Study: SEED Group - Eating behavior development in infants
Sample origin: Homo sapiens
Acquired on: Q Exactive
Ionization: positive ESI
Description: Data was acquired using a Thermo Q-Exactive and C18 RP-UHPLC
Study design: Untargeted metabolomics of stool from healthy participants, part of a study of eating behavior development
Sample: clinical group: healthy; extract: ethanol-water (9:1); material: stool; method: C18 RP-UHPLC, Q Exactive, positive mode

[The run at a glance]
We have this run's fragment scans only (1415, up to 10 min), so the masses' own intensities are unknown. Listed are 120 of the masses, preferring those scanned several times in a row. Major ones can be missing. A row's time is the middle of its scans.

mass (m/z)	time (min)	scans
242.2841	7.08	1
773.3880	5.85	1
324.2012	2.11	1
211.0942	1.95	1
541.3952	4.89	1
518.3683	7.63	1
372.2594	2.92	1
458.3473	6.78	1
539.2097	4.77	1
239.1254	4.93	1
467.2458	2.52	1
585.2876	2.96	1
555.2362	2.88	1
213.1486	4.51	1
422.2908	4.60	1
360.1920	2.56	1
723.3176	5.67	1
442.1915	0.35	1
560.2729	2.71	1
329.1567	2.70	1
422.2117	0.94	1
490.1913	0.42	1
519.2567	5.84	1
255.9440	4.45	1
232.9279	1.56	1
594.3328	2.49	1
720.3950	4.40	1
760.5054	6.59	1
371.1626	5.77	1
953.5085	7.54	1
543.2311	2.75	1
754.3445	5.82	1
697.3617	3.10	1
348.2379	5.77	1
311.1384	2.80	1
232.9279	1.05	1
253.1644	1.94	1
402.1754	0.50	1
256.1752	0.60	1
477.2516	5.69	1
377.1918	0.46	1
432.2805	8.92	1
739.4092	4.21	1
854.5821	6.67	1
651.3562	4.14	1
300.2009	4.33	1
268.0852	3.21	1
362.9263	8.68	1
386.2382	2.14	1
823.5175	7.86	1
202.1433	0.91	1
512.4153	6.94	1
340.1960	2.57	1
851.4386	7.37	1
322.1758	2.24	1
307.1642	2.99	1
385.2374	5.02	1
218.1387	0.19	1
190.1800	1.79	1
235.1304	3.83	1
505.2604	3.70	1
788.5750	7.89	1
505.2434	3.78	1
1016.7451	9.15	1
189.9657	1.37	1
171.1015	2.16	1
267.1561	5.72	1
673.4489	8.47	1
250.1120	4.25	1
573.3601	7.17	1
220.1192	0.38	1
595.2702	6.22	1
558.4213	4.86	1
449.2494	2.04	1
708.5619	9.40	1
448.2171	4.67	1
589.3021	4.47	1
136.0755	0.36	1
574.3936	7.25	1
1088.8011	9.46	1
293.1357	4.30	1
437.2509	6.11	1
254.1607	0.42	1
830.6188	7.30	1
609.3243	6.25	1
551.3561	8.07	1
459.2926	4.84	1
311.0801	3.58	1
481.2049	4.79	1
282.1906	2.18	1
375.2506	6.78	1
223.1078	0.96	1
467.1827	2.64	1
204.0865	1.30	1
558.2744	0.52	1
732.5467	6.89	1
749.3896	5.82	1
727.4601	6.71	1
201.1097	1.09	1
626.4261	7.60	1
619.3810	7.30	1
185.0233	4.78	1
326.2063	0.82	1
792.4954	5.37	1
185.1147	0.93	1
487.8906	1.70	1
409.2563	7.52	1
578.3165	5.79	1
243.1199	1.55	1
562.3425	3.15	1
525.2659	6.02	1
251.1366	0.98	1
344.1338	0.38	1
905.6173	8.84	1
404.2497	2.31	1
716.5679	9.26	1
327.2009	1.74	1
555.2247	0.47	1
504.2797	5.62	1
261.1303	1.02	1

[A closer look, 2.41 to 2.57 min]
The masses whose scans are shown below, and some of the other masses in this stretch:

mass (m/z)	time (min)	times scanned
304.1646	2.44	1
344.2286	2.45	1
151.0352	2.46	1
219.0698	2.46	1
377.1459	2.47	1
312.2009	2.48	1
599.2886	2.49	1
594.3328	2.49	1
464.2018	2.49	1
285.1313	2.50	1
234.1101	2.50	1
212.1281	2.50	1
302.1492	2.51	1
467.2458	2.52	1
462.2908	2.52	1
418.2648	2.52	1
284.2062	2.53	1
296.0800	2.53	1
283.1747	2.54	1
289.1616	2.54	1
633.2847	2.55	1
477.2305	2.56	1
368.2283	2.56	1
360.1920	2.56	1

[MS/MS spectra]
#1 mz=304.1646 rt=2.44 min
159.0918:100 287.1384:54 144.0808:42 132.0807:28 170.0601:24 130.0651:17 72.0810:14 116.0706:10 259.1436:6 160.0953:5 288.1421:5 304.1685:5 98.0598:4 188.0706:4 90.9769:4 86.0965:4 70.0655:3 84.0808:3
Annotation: Likely tryptophylvaline, CC(C)C(NC(=O)C(N)Cc1c[nH]c2ccccc12)C(=O)O or a close isomer (C16H21N3O3, [M+H]+). (p = 0.75). Likely class: Carboxylic acids and derivatives.
Assigned peaks: 304.1685: C16H22N3O3+ (precursor) | 287.1384: C16H19N2O3+ loss of NH3 | 259.1436: C15H19N2O2+ loss of CH3NO | 188.0706: C11H10NO2+ loss of C5H12N2O | 170.0601: C11H8NO+ loss of C5H14N2O2 | 159.0918: C10H11N2+ loss of C6H11NO3 | 144.0808: C10H10N+ loss of C6H12N2O3 | 132.0807: C9H10N+ loss of C7H12N2O3 | 130.0651: C9H8N+ loss of C7H14N2O3 | 116.0706: C5H10NO2+ loss of C11H12N2O | 98.0598: C5H8NO+ | 72.0810: C4H10N+

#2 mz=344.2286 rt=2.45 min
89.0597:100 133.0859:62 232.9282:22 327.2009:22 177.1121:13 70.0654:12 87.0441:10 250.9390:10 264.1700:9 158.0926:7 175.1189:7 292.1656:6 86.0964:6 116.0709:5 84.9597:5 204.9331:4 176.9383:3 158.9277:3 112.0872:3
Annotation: [M+NH4]+ of C14H30O8: heptaethylene glycol, OCCOCCOCCOCCOCCOCCOCCO. (p = 0.91). Likely class: Organooxygen compounds.
Chance of each structure for C14H30O8 [M+NH4]+: heptaethylene glycol, OCCOCCOCCOCCOCCOCCOCCO, p=91% | other, p=9%
Assigned peaks: 327.2009: C14H31O8+ loss of NH3 | 177.1121: C8H17O4+ (*CCOCCOCCOCCO) | 89.0597: C4H9O2+ (*CCOCCO) | 87.0441: C4H7O2+

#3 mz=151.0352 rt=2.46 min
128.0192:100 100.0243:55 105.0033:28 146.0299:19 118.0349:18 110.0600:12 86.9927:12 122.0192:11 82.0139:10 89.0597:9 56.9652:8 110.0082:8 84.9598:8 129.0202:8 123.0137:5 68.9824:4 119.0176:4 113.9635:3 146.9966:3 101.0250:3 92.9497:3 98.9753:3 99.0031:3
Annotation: Reads as magnesium adduct ion (MgC5H7N2O2+). This scan alone may not settle the call. (p = 0.77)

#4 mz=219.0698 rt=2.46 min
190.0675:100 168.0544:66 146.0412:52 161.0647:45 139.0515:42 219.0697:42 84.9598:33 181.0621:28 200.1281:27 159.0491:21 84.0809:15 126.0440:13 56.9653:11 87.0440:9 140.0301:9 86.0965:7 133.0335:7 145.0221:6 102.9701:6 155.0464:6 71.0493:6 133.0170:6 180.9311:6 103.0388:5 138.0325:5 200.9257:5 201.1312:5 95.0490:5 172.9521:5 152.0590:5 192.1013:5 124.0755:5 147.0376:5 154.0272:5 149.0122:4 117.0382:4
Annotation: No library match. No confident formula. Mass differences fit C2H4O2 to 159.0491. Small ions: 103.0388 C4H7O3+, 87.0440 C4H7O2+, 71.0493 C4H7O+.

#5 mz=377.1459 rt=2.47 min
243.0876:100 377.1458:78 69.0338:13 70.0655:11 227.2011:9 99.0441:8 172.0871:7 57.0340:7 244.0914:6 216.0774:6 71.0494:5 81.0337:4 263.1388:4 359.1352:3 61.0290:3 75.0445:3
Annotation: Putatively Riboflavin (C17H20N4O6, [M+H]+): c1c(C)c(C)cc2c1nc1c(O)nc(=O)nc-1n2CC(O)C(O)C(O)CO.
Assigned peaks: 377.1458: C17H21N4O6+ (precursor) | 359.1352: C17H19N4O5+ loss of H2O | 243.0876: C12H11N4O2+ (*n1c2nc(=O)nc(O)c-2nc2cc(C)c(C)cc21) | 216.0774: C11H10N3O2+ loss of C6H11NO4 | 172.0871: C10H10N3+ | 99.0441: C5H7O2+ | 81.0337: C5H5O+ | 75.0445: C3H7O2+ | 71.0494: C4H7O+ | 69.0338: C4H5O+ | 61.0290: C2H5O2+ | 57.0340: C3H5O+

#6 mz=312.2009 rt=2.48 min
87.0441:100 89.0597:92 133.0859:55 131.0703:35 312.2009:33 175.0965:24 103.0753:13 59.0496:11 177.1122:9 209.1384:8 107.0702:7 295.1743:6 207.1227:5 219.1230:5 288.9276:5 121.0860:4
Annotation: C13H30NO7+; most likely C13H26O7 as [M+NH4]+. No structure assigned. (p = 0.80).
Chance of each structure for C13H26O7 [M+NH4]+: COCCOCCOCCOCCOCCC(=O)OC, p=29% | OCCOCCOCCOCCOCCOCC1CO1, p=4% | COCCOCCOCCOCCOCCOCC=O, p=4% | other, p=63%
Assigned peaks: 312.2009: C13H30NO7+ (precursor) | 295.1743: C13H27O7+ loss of NH3 | 219.1230: C10H19O5+ | 209.1384: C9H21O5+ loss of C4H9NO2 | 207.1227: C9H19O5+ loss of C4H11NO2 | 177.1122: C8H17O4+ loss of C5H13NO3 | 131.0703: C6H11O3+ | 107.0702: C4H11O3+ | 103.0753: C5H11O2+ | 89.0597: C4H9O2+ | 87.0441: C4H7O2+ | 59.0496: C3H7O+

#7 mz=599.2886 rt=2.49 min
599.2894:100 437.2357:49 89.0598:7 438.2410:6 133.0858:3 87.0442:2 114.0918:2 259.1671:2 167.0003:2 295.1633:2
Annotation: C24H48NaO15+; most likely C24H48O15 as [M+Na]+. No structure assigned. (p = 0.92). Likely class: Organooxygen compounds. This ion alone may not settle the call.
Assigned peaks: 599.2894: C24H48NaO15+ (precursor) | 437.2357: C18H38NaO10+ loss of C6H10O5 | 89.0598: C4H9O2+ | 87.0442: C4H7O2+

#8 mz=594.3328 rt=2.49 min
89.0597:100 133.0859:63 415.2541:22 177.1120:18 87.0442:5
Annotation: Comes out with scan 7, and the two masses fit one molecule, C24H48O15, as [M+Na]+ there and [M+NH4]+ here. So this ion is probably C24H52NO15+.
Chance of each structure for C24H48O15 [M+NH4]+: OCCOCCOCCOCCOCCOCCOCCOCCOCCOC1OC(CO)C(O)C(O)C1O (in silico), p=21% | other, p=79%
Assigned peaks: 415.2541: C18H39O10+ loss of C6H13NO5 | 177.1120: C8H17O4+ | 89.0597: C4H9O2+ | 87.0442: C4H7O2+

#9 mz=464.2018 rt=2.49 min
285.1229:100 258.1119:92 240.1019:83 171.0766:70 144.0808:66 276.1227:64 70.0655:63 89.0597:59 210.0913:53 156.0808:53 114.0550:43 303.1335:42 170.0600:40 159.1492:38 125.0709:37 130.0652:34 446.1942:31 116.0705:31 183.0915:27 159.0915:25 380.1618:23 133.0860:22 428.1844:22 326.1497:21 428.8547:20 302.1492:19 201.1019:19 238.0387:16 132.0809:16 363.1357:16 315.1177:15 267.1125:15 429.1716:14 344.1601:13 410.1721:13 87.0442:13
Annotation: C22H30N3O8+; most likely C22H29N3O8 as [M+H]+. No structure assigned. (p = 0.86).
Chance of each structure for C22H29N3O8 [M+H]+: O=C(CNC(Cc1c[nH]c2ccccc12)C(=O)N1CCCC1C(=O)O)C(O)C(O)C(O)CO (in silico), p=8% | NC(Cc1cn(C2OC(CO)C(O)C(O)C2O)c2ccccc12)C(=O)N1CCCC1C(=O)O (in silico), p=3% | other, p=89%
Assigned peaks: 410.1721: C22H24N3O5+ loss of 3 H2O | 344.1601: C18H22N3O4+ loss of C4H8O4 | 326.1497: C18H20N3O3+ loss of C4H10O5 | 315.1177: C13H19N2O7+ loss of C9H11NO | 303.1335: C16H19N2O4+ loss of C6H11NO4 | 302.1492: C16H20N3O3+ loss of C6H10O5 | 285.1229: C16H17N2O3+ loss of C6H13NO5 | 276.1227: C15H18NO4+ loss of C7H12N2O4 | 267.1125: C16H15N2O2+ loss of C6H15NO6 | 258.1119: C15H16NO3+ | 240.1019: C15H14NO2+ | 210.0913: C14H12NO+ | 201.1019: C12H13N2O+ | 183.0915: C12H11N2+ | 171.0766: C7H11N2O3+ | 170.0600: C11H8NO+ | 159.1492: C8H19N2O+ | 159.0915: C10H11N2+ | 156.0808: C11H10N+ | 144.0808: C10H10N+ | 132.0809: C9H10N+ | 130.0652: C9H8N+ | 125.0709: C6H9N2O+ | 116.0705: C5H10NO2+ | 114.0550: C5H8NO2+ | 89.0597: C4H9O2+ | 87.0442: C4H7O2+ | 70.0655: C4H8N+

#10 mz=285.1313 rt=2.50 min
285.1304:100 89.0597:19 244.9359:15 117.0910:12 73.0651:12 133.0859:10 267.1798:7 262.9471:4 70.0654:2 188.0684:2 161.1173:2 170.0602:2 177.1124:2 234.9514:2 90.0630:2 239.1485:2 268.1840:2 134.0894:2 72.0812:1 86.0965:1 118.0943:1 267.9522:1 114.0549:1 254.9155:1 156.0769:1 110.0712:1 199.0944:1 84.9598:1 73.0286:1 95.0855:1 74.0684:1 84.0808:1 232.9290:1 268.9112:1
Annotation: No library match. No confident formula. Small ions: 161.1173 C8H17O3+, 117.0910 C6H13O2+, 114.0549 C5H8NO2+, 89.0597 C4H9O2+, 86.0965 C5H12N+, 73.0651 C4H9O+, 72.0812 C4H10N+, 70.0654 C4H8N+.

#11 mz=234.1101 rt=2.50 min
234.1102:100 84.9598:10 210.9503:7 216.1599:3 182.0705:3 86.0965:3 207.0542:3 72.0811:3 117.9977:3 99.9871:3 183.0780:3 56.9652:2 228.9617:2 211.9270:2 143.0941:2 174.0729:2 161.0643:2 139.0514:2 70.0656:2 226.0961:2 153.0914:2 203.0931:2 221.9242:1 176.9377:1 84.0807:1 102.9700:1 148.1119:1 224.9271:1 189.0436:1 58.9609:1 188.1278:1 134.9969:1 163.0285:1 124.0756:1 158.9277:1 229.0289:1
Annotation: Ion formula C11H17NNaO3+; adduct and structure open. This ion alone may not settle the call.

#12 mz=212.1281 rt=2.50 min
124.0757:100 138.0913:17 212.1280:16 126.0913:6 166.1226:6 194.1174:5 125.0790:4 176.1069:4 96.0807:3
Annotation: Ion formula C11H18NO3+; adduct and structure open. (p = 1.00).
Assigned peaks: 212.1280: C11H18NO3+ (precursor) | 194.1174: C11H16NO2+ loss of H2O | 176.1069: C11H14NO+ loss of 2 H2O | 166.1226: C10H16NO+ loss of CH2O2 | 138.0913: C8H12NO+ loss of C3H6O2 | 126.0913: C7H12NO+ loss of C4H6O2 | 124.0757: C7H10NO+ loss of C4H8O2

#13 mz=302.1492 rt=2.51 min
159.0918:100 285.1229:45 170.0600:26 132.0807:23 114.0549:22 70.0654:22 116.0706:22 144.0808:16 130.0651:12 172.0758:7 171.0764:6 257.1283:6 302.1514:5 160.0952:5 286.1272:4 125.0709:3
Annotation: Level 3: C16H19N3O3 | [M+H]+ | trp-pro or isomer | NC(Cc1c[nH]c2ccccc12)C(=O)N1CCCC1C(=O)O. Belongs to Organic acids and derivatives / Carboxylic acids and derivatives.
Assigned peaks: 302.1514: C16H20N3O3+ (precursor) | 285.1229: C16H17N2O3+ loss of NH3 | 257.1283: C15H17N2O2+ loss of CH3NO | 170.0600: C11H8NO+ loss of C5H12N2O2 | 159.0918: C10H11N2+ loss of C6H9NO3 | 144.0808: C10H10N+ loss of C6H10N2O3 | 132.0807: C9H10N+ loss of C7H10N2O3

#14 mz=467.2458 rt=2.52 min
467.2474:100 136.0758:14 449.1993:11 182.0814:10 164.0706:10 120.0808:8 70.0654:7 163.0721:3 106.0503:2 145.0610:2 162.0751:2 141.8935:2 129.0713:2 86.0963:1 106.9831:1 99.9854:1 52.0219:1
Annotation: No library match. No confident formula. Small ions: 145.0610 C5H9N2O3+, 136.0758 C8H10NO+, 120.0808 C8H10N+, 106.0503 C3H8NO3+, 86.0963 C5H12N+, 70.0654 C4H8N+.

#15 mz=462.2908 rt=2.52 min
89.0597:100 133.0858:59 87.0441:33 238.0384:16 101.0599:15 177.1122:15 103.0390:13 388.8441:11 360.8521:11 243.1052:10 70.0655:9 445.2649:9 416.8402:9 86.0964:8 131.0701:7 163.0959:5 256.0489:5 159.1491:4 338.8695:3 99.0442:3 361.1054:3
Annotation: Ion formula C19H44NO11+; adduct and structure open. (p = 0.98).
Assigned peaks: 445.2649: C19H41O11+ loss of NH3 | 177.1122: C8H17O4+ | 163.0959: C7H15O4+ | 131.0701: C6H11O3+ | 103.0390: C4H7O3+ | 101.0599: C5H9O2+ | 89.0597: C4H9O2+ | 87.0441: C4H7O2+

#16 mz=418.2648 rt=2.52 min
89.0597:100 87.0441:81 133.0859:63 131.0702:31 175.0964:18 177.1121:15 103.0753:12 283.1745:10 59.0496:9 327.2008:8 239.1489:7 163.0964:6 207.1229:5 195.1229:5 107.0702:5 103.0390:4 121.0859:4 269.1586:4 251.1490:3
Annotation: C17H40NO10+; most likely C17H36O10 as [M+NH4]+. No structure assigned. (p = 0.93).
Assigned peaks: 327.2008: C14H31O8+ loss of C3H9NO2 | 283.1745: C12H27O7+ loss of C5H13NO3 | 239.1489: C10H23O6+ loss of C7H17NO4 | 207.1229: C9H19O5+ | 195.1229: C8H19O5+ | 177.1121: C8H17O4+ | 175.0964: C8H15O4+ | 163.0964: C7H15O4+ | 131.0702: C6H11O3+ | 107.0702: C4H11O3+ | 103.0753: C5H11O2+ | 103.0390: C4H7O3+ | 89.0597: C4H9O2+ | 87.0441: C4H7O2+ | 59.0496: C3H7O+

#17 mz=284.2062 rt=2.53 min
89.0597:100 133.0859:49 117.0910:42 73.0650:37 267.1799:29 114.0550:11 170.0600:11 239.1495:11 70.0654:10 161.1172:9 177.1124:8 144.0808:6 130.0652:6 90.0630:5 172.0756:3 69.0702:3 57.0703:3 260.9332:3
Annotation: Tentatively 3,6,9,12,15-Pentaoxaheptadecan-1-ol, CCOCCOCCOCCOCCOCCO (C12H26O6, [M+NH4]+). (p = 0.60).
Chance of each structure for C12H26O6 [M+NH4]+: 3,6,9,12,15-Pentaoxaheptadecan-1-ol, CCOCCOCCOCCOCCOCCO, p=60% | other, p=40%
Assigned peaks: 267.1799: C12H27O6+ loss of NH3 | 239.1495: C10H23O6+ loss of C2H7N | 117.0910: C6H13O2+ | 89.0597: C4H9O2+ | 73.0650: C4H9O+

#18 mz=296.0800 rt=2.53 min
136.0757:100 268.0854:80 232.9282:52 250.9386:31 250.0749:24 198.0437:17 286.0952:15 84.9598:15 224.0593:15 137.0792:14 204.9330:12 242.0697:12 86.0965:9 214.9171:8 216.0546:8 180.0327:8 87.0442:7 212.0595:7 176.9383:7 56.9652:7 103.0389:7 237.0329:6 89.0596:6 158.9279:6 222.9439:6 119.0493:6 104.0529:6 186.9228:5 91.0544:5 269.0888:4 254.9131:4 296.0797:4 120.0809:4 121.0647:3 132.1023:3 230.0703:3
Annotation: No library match. No confident formula. Mass differences fit CO to 268.0854, CH2O2 to 250.0749. Small ions: 136.0757 C8H10NO+, 103.0389 C4H7O3+, 89.0596 C4H9O2+, 87.0442 C4H7O2+, 86.0965 C5H12N+.

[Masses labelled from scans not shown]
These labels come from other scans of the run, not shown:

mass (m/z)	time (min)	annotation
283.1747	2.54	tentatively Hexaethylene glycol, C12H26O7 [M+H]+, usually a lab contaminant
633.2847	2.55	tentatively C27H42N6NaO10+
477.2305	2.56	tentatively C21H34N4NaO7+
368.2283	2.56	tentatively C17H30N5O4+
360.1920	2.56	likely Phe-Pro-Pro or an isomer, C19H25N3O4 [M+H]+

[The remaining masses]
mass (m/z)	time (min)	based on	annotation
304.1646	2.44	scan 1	likely tryptophylvaline or an isomer, C16H21N3O3 [M+H]+
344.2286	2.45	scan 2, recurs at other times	heptaethylene glycol, C14H30O8 [M+NH4]+, usually a lab contaminant (perhaps background, or a peak's tail)
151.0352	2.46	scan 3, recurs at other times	probably a magnesium adduct ion (perhaps background, or a peak's tail)
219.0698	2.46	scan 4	unknown
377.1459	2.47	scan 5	putatively Riboflavin, C17H20N4O6 [M+H]+
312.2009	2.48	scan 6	probably C13H26O7 [M+NH4]+
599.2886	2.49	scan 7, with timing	probably [M+Na]+ of the molecule that gives 594.3328 (C24H48O15)
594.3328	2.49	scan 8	probably C24H48O15 [M+NH4]+
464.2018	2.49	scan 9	probably C22H29N3O8 [M+H]+
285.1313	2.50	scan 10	unknown
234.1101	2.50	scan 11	probably C11H17NNaO3+
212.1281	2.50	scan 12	C11H18NO3+
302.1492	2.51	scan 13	tentatively trp-pro or an isomer, C16H19N3O3 [M+H]+
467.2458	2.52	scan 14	unknown
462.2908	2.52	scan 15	C19H44NO11+, in a PEG-type series, so probably a contaminant
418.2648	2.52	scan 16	probably C17H36O10 [M+NH4]+, in a PEG-type series, so probably a contaminant
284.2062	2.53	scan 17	tentatively 3,6,9,12,15-Pentaoxaheptadecan-1-ol, C12H26O6 [M+NH4]+, usually a lab contaminant
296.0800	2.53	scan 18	unknown
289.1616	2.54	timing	probably [M+Na]+ of the molecule that gives 284.2062 (tentatively 3,6,9,12,15-Pentaoxaheptadecan-1-ol), usually a lab contaminant

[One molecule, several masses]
- At 2.49 min, 2 masses probably come from one molecule, C24H48O15: 594.3328 [M+NH4]+ and 599.2886 [M+Na]+.
- At 2.53 min, 2 masses probably come from one molecule, tentatively 3,6,9,12,15-Pentaoxaheptadecan-1-ol (C12H26O6), usually a lab contaminant: 284.2062 [M+NH4]+ and 289.1616 [M+Na]+.